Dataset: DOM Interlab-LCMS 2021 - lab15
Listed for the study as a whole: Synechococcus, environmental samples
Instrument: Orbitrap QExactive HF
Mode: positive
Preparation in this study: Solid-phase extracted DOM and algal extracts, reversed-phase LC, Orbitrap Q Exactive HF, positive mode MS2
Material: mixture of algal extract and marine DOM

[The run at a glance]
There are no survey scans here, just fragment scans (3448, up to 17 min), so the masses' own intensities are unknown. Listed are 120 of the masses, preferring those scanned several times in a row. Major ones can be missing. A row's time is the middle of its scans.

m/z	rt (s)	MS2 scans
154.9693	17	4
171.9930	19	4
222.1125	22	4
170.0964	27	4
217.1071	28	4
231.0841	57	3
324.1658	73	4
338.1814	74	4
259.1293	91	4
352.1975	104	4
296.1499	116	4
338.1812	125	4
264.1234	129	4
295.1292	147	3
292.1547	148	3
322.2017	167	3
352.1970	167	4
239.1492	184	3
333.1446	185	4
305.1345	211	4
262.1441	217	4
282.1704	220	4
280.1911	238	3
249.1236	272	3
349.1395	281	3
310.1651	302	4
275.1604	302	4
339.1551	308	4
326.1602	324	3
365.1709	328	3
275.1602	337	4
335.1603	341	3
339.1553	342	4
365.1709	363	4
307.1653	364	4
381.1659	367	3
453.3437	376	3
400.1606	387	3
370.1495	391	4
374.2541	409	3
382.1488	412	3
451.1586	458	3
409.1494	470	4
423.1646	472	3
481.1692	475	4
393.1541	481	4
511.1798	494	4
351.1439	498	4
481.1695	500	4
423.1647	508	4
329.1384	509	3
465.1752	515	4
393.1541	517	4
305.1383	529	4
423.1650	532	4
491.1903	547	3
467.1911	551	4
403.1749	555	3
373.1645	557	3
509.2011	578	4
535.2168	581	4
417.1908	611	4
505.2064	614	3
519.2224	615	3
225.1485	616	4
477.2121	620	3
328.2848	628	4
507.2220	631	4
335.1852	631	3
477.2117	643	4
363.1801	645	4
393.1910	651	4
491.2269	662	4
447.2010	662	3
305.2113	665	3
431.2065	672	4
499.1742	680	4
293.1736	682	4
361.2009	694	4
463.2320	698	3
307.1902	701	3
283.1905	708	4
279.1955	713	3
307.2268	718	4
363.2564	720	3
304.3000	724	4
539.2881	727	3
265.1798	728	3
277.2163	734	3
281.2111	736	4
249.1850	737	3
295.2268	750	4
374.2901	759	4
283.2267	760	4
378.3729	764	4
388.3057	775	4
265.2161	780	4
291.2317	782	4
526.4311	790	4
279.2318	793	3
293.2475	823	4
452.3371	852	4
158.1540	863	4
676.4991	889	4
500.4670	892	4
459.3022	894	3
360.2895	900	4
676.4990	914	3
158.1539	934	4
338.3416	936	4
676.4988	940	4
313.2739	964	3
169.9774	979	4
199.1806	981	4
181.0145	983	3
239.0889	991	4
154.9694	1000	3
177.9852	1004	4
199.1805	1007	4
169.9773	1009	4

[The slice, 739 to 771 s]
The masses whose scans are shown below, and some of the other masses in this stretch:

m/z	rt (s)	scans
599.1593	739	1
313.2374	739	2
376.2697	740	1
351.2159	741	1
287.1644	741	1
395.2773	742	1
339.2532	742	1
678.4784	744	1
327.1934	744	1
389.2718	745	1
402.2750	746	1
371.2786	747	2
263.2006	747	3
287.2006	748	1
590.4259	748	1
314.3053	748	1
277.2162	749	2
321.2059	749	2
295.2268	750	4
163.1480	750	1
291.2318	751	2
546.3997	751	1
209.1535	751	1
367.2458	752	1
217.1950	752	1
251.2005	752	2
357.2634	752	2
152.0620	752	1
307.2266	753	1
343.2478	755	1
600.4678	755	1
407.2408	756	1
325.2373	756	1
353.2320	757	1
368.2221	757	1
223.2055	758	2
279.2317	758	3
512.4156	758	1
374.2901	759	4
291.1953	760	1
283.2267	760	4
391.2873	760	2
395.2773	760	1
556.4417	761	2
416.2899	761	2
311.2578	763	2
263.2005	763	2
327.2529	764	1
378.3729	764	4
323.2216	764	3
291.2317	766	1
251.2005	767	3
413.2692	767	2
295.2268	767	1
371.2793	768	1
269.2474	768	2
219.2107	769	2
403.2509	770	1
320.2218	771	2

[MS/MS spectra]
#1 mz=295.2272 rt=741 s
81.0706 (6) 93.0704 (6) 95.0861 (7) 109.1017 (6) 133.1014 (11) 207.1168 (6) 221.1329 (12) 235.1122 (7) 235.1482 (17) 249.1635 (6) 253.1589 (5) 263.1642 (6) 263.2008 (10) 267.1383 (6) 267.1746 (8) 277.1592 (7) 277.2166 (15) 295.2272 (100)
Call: Tentative composition C18H31O3+.

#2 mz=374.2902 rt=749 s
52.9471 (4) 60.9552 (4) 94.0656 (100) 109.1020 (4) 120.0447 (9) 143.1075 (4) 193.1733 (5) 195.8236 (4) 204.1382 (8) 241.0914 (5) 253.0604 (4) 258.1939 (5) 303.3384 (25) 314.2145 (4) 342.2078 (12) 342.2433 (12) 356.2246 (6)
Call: Tentative composition C20H40NO5+. A better scan would help confirm this.
Chance of each structure for C20H36O5 [M+NH4]+:
  PGF1alpha (LMFA03010137), CCCCCC(O)C=CC1C(O)CC(O)C1CCCCCCC(=O)O 0.28
  something else 0.72
Annotated peaks:
  94.0656 C6H8N+
  109.1020 C8H13+
  120.0447 C7H6NO+
  143.1075 C8H15O2+
  204.1382 C13H18NO+

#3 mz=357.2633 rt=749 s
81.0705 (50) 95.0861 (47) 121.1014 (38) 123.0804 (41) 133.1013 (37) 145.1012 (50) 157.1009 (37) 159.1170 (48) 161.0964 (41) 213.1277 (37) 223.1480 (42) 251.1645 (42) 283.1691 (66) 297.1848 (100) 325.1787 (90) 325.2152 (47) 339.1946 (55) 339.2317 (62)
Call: Tentative composition C20H37O5+.

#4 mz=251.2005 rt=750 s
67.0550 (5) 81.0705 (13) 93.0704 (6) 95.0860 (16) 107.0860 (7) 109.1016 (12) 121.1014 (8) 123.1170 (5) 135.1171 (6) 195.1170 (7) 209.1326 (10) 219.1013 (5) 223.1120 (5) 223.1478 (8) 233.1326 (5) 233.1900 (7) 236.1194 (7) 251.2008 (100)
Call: Ion formula C16H27O2+; adduct and structure open.
Annotated peaks:
  67.0550 C5H7+
  81.0705 C6H9+
  93.0704 C7H9+
  95.0860 C7H11+
  107.0860 C8H11+
  109.1016 C8H13+
  121.1014 C9H13+
  123.1170 C9H15+
  135.1171 C10H15+
  233.1900 C16H25O+ loss of H2O
  251.2008 C16H27O2+ (precursor)

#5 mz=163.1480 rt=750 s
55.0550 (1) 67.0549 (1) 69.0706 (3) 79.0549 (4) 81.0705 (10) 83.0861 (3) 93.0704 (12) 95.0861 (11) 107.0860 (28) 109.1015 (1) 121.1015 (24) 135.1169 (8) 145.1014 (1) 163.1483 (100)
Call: Ion formula C12H19+; adduct and structure open.
Annotated peaks:
  67.0549 C5H7+ loss of C7H12
  69.0706 C5H9+ loss of C7H10
  79.0549 C6H7+ loss of C6H12
  81.0705 C6H9+ loss of C6H10
  83.0861 C6H11+ loss of C6H8
  93.0704 C7H9+ loss of C5H10
  95.0861 C7H11+ loss of C5H8
  107.0860 C8H11+ loss of C4H8
  121.1015 C9H13+ loss of C3H6
  135.1169 C10H15+ loss of C2H4
  163.1483 C12H19+ (precursor)

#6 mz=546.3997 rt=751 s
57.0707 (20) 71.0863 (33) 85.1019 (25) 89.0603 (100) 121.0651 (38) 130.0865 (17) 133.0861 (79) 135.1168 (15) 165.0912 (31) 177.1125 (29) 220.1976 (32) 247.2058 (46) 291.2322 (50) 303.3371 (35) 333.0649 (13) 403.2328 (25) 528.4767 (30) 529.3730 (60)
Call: Ion formula C29H56NO8+; adduct and structure open.
Annotated peaks:
  57.0707 C4H9+
  71.0863 C5H11+
  85.1019 C6H13+
  121.0651 C8H9O+
  135.1168 C10H15+
  165.0912 C10H13O2+
  247.2058 C17H27O+
  291.2322 C19H31O2+
  403.2328 C20H35O8+
  529.3730 C29H53O8+ loss of NH3

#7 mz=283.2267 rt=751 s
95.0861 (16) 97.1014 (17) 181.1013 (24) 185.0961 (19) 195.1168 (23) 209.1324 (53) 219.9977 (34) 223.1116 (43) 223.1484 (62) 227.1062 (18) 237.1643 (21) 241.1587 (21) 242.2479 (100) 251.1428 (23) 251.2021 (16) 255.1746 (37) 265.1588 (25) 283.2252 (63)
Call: Tentative composition C17H31O3+. A better scan would help confirm this.

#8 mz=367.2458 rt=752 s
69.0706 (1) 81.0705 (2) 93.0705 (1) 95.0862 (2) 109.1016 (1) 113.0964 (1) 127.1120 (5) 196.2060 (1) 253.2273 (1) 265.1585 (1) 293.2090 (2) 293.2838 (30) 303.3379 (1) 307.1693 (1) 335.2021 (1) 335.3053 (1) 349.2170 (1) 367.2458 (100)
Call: Tentative composition C19H36NaO5+. This ion alone may not settle the call.

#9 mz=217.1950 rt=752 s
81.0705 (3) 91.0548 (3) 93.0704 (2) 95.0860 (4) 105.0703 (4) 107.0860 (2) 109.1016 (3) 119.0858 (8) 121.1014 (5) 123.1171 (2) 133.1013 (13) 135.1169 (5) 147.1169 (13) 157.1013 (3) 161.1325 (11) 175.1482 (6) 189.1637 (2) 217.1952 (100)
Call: Ion formula C16H25+; adduct and structure open.
Annotated peaks:
  81.0705 C6H9+
  91.0548 C7H7+
  93.0704 C7H9+
  95.0860 C7H11+
  105.0703 C8H9+
  107.0860 C8H11+
  109.1016 C8H13+
  119.0858 C9H11+ loss of C7H14
  121.1014 C9H13+ loss of C7H12
  123.1171 C9H15+ loss of C7H10
  133.1013 C10H13+ loss of C6H12
  135.1169 C10H15+ loss of C6H10
  147.1169 C11H15+ loss of C5H10
  161.1325 C12H17+ loss of C4H8
  175.1482 C13H19+ loss of C3H6
  189.1637 C14H21+ loss of C2H4
  217.1952 C16H25+ (precursor)

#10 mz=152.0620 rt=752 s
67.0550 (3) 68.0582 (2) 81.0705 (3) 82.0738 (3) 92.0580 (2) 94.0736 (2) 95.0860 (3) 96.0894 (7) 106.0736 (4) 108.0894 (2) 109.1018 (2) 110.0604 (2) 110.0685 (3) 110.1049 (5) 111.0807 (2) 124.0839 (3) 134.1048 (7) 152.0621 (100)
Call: Formula: undetermined. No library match.

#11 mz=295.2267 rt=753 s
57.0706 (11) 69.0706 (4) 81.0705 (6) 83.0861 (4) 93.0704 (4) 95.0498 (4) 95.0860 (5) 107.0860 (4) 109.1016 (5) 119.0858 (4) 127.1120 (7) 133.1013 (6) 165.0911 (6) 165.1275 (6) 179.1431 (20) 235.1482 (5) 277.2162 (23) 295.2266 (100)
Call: Ion formula C18H31O3+; adduct and structure open.
Annotated peaks:
  57.0706 C4H9+
  69.0706 C5H9+
  81.0705 C6H9+
  83.0861 C6H11+
  93.0704 C7H9+
  95.0498 C6H7O+
  95.0860 C7H11+
  107.0860 C8H11+
  109.1016 C8H13+
  119.0858 C9H11+
  127.1120 C8H15O+
  133.1013 C10H13+
  165.0911 C10H13O2+
  165.1275 C11H17O+
  179.1431 C12H19O+
  277.2162 C18H29O2+ loss of H2O
  295.2266 C18H31O3+ (precursor)

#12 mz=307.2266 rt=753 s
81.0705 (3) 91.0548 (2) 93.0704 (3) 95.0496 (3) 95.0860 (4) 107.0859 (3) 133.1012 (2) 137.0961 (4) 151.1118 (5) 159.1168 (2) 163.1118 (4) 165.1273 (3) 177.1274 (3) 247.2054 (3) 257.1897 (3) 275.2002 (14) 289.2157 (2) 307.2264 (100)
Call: Ion formula C19H31O3+; adduct and structure open.
Chance of each structure for C19H30O3 [M+H]+:
  CCC=CCC1C(=O)C=CC1CCCCCCCC(=O)OC 0.10
  something else 0.90
Annotated peaks:
  81.0705 C6H9+
  91.0548 C7H7+
  93.0704 C7H9+
  95.0496 C6H7O+
  95.0860 C7H11+
  107.0859 C8H11+
  133.1012 C10H13+
  137.0961 C9H13O+
  151.1118 C10H15O+
  159.1168 C12H15+
  163.1118 C11H15O+
  165.1273 C11H17O+
  177.1274 C12H17O+
  247.2054 C17H27O+ loss of C2H4O2
  257.1897 C18H25O+
  275.2002 C18H27O2+ loss of CH4O
  289.2157 C19H29O2+ loss of H2O
  307.2264 C19H31O3+ (precursor)

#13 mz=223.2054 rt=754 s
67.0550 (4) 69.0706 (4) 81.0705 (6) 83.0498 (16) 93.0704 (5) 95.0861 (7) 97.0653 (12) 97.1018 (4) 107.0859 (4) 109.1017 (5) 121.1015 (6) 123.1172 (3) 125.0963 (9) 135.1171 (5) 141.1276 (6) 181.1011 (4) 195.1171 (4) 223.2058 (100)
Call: Ion formula C15H27O+; adduct and structure open.
Annotated peaks:
  67.0550 C5H7+
  69.0706 C5H9+
  81.0705 C6H9+
  83.0498 C5H7O+
  93.0704 C7H9+
  95.0861 C7H11+
  97.0653 C6H9O+
  97.1018 C7H13+
  107.0859 C8H11+
  109.1017 C8H13+
  121.1015 C9H13+
  123.1172 C9H15+
  125.0963 C8H13O+ loss of C7H14
  135.1171 C10H15+ loss of C5H12O
  141.1276 C9H17O+ loss of C6H10
  223.2058 C15H27O+ (precursor)

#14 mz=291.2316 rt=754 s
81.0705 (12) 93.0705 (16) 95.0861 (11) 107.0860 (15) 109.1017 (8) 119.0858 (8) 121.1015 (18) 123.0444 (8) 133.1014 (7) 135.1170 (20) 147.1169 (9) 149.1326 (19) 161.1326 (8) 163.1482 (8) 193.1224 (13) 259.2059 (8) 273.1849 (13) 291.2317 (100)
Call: Ion formula C19H31O2+; adduct and structure open. Likely class: Fatty Acyls.
Annotated peaks:
  81.0705 C6H9+
  93.0705 C7H9+
  95.0861 C7H11+
  107.0860 C8H11+
  109.1017 C8H13+
  119.0858 C9H11+
  121.1015 C9H13+
  123.0444 C7H7O2+
  133.1014 C10H13+
  135.1170 C10H15+
  147.1169 C11H15+
  149.1326 C11H17+
  161.1326 C12H17+
  163.1482 C12H19+
  193.1224 C12H17O2+ loss of C7H14
  259.2059 C18H27O+ loss of CH4O
  291.2317 C19H31O2+ (precursor)

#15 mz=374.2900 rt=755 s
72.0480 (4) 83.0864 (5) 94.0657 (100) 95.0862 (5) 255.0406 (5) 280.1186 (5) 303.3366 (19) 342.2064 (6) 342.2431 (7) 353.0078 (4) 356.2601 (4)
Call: Tentative composition C20H40NO5+. A better scan would help confirm this.
Chance of each structure for C20H36O5 [M+NH4]+:
  PGF1alpha (LMFA03010137), CCCCCC(O)C=CC1C(O)CC(O)C1CCCCCCC(=O)O 0.28
  something else 0.72
Annotated peaks:
  83.0864 C6H11+
  94.0657 C6H8N+
  95.0862 C7H11+

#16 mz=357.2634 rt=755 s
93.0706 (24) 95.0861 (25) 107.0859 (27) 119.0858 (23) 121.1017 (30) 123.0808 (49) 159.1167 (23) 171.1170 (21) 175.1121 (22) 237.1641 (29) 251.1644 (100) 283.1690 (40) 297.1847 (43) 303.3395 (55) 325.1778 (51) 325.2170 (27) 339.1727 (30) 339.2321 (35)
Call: Tentative composition C20H37O5+. A better scan would help confirm this.

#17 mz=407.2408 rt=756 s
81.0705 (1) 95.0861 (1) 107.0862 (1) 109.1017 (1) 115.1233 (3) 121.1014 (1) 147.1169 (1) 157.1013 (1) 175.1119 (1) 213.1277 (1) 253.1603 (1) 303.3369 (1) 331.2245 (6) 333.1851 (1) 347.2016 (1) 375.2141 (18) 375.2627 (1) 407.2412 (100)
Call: Tentative composition C21H36NaO6+.
Annotated peaks:
  81.0705 C6H9+
  95.0861 C7H11+
  107.0862 C8H11+
  109.1017 C8H13+
  121.1014 C9H13+
  147.1169 C11H15+
  157.1013 C12H13+
  175.1119 C12H15O+
  213.1277 C15H17O+
  331.2245 C19H32NaO3+ loss of C2H4O3
  375.2141 C20H32NaO5+ loss of CH4O
  407.2412 C21H36NaO6+ (precursor)

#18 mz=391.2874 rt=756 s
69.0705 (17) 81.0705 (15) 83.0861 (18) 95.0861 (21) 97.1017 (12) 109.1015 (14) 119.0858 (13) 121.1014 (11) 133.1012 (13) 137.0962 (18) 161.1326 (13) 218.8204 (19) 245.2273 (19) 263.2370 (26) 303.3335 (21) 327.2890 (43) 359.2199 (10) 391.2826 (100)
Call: Fragments with one fitting formula: 161.1326 C12H17+, 137.0962 C9H13O+, 133.1012 C10H13+, 121.1014 C9H13+, 119.0858 C9H11+, 109.1015 C8H13+, 97.1017 C7H13+, 95.0861 C7H11+, 83.0861 C6H11+, 81.0705 C6H9+, 69.0705 C5H9+. Formula candidates: C21H43O4S+, score 0.29. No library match.

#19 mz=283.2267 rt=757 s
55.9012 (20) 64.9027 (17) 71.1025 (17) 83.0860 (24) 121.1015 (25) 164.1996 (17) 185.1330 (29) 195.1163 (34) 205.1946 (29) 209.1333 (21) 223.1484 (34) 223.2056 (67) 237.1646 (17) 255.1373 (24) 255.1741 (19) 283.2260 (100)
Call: Tentative composition C17H31O3+.

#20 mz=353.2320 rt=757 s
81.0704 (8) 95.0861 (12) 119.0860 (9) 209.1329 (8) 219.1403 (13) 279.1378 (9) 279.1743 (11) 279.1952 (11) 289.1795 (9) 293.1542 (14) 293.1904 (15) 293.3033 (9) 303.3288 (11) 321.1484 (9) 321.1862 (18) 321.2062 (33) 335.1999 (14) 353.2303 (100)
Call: Losses from the precursor: CH4O to 321.2062. Fragments with one fitting formula: 119.0860 C9H11+, 95.0861 C7H11+, 81.0704 C6H9+. Formula: undetermined. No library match.

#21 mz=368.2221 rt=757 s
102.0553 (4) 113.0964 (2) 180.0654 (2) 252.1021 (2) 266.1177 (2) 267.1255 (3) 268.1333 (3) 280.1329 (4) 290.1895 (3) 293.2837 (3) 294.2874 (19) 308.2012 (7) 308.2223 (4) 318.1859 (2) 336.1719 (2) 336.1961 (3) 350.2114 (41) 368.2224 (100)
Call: Tentative composition C23H30NO3+.
Annotated peaks:
  102.0553 C4H8NO2+
  113.0964 C7H13O+
  180.0654 C9H10NO3+
  252.1021 C16H14NO2+
  266.1177 C17H16NO2+
  268.1333 C17H18NO2+
  280.1329 C18H18NO2+ loss of C5H12O
  308.2012 C21H26NO+ loss of C2H4O2
  318.1859 C22H24NO+
  336.1961 C22H26NO2+ loss of CH4O
  350.2114 C23H28NO2+ loss of H2O
  368.2224 C23H30NO3+ (precursor)

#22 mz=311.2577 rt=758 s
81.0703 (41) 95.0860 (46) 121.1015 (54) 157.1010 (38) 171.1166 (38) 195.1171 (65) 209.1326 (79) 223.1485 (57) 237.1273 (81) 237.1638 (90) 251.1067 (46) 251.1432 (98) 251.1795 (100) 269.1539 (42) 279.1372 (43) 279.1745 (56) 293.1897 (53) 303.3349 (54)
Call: Tentative composition C19H35O3+.

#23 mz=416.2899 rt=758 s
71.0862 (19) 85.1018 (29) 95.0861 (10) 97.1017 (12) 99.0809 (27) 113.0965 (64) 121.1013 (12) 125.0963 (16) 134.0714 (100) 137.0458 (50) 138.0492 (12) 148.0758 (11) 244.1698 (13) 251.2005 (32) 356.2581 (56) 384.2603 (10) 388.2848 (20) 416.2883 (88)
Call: Fragments with one fitting formula: 137.0458 C5H5N4O+, 134.0714 C7H8N3+, 125.0963 C8H13O+, 121.1013 C9H13+, 113.0965 C7H13O+, 99.0809 C6H11O+, 97.1017 C7H13+, 95.0861 C7H11+, 85.1018 C6H13+, 71.0862 C5H11+. Formula candidates: C24H38N3O3+, score 0.09. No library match.

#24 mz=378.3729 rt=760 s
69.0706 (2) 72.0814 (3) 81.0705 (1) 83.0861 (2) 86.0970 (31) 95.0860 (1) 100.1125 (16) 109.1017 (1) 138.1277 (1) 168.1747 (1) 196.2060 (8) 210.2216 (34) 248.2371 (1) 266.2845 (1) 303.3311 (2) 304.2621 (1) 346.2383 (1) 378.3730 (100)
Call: Tentative composition C25H48NO+.
Annotated peaks:
  69.0706 C5H9+
  72.0814 C4H10N+
  83.0861 C6H11+
  86.0970 C5H12N+
  95.0860 C7H11+
  100.1125 C6H14N+
  196.2060 C13H26N+
  210.2216 C14H28N+
  378.3730 C25H48NO+ (precursor)

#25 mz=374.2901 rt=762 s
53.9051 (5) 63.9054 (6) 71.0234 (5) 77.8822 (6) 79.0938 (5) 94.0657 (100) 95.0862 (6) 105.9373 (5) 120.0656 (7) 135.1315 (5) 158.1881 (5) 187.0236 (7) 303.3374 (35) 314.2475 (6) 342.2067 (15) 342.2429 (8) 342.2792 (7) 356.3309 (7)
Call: Tentative composition C20H40NO5+. This ion alone may not settle the call.
Annotated peaks:
  95.0862 C7H11+

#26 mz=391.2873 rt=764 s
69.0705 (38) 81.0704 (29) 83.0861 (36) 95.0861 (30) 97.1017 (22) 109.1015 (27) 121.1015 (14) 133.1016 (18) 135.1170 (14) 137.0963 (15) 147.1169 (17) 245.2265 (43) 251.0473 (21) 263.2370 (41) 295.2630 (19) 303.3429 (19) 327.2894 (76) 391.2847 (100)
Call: Fragments with one fitting formula: 147.1169 C11H15+, 137.0963 C9H13O+, 135.1170 C10H15+, 133.1016 C10H13+, 121.1015 C9H13+, 109.1015 C8H13+, 97.1017 C7H13+, 95.0861 C7H11+, 83.0861 C6H11+, 81.0704 C6H9+, 69.0705 C5H9+. Formula candidates: C21H43O4S+, score 0.35. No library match.

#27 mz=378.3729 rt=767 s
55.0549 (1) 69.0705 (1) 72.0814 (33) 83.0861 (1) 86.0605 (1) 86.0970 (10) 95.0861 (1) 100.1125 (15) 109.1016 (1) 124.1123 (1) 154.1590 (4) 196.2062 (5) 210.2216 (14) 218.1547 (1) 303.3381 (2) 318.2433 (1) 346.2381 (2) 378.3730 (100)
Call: C25H48NO+; most likely C25H47NO as [M+H]+. No structure assigned.
Annotated peaks:
  72.0814 C4H10N+
  86.0605 C4H8NO+
  86.0970 C5H12N+
  100.1125 C6H14N+
  154.1590 C10H20N+
  196.2062 C13H26N+
  210.2216 C14H28N+
  378.3730 C25H48NO+ (precursor)

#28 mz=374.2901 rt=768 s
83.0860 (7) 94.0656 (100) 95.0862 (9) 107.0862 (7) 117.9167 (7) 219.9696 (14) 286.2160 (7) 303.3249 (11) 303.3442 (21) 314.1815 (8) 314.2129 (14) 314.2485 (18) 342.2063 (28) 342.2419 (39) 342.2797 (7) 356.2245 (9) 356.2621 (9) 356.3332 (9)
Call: Tentative composition C20H40NO5+.
Annotated peaks:
  83.0860 C6H11+
  94.0656 C6H8N+
  95.0862 C7H11+
  107.0862 C8H11+
  286.2160 C19H28NO+

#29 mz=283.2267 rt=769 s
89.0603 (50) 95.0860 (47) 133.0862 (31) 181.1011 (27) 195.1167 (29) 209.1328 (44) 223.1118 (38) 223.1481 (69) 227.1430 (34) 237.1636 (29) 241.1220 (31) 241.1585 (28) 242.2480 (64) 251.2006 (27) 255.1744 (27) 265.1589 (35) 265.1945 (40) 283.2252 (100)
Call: Ion formula C17H31O3+; adduct and structure open. This ion alone may not settle the call.

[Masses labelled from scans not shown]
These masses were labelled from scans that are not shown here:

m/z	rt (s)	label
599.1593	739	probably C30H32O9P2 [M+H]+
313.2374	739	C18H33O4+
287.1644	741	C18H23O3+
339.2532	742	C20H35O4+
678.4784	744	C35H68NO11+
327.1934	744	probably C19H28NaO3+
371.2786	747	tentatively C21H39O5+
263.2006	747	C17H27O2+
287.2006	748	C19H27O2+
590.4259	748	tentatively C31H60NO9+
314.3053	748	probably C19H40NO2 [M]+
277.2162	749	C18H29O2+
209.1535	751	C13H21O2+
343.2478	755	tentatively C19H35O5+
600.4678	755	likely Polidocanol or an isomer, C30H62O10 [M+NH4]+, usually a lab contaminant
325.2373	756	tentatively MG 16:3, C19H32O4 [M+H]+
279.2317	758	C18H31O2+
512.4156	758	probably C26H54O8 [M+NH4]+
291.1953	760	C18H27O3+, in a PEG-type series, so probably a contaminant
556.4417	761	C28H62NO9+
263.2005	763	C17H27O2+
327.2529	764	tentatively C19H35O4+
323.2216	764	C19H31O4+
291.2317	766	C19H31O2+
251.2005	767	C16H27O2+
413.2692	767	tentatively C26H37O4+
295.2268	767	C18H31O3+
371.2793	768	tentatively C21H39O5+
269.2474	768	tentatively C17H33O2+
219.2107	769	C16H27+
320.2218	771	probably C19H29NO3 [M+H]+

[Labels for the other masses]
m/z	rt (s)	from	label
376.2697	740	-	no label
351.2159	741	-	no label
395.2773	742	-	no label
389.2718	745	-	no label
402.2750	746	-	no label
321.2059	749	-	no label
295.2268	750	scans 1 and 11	tentatively C18H31O3+
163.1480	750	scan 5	C12H19+
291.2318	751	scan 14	C19H31O2+
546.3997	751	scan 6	C29H56NO8+
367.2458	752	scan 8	tentatively C19H36NaO5+
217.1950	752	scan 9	C16H25+
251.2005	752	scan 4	C16H27O2+
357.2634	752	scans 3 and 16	tentatively C20H37O5+
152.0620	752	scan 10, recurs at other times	no label (perhaps background, or a peak's tail)
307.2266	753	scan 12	C19H31O3+
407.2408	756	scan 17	tentatively C21H36NaO6+
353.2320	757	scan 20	no label
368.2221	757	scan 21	tentatively C23H30NO3+
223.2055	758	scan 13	C15H27O+
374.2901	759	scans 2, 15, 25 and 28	tentatively C20H40NO5+
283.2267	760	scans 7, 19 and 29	tentatively C17H31O3+
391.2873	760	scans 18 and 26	no label
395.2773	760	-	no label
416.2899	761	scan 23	no label
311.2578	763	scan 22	tentatively C19H35O3+
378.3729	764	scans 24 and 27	probably C25H47NO [M+H]+
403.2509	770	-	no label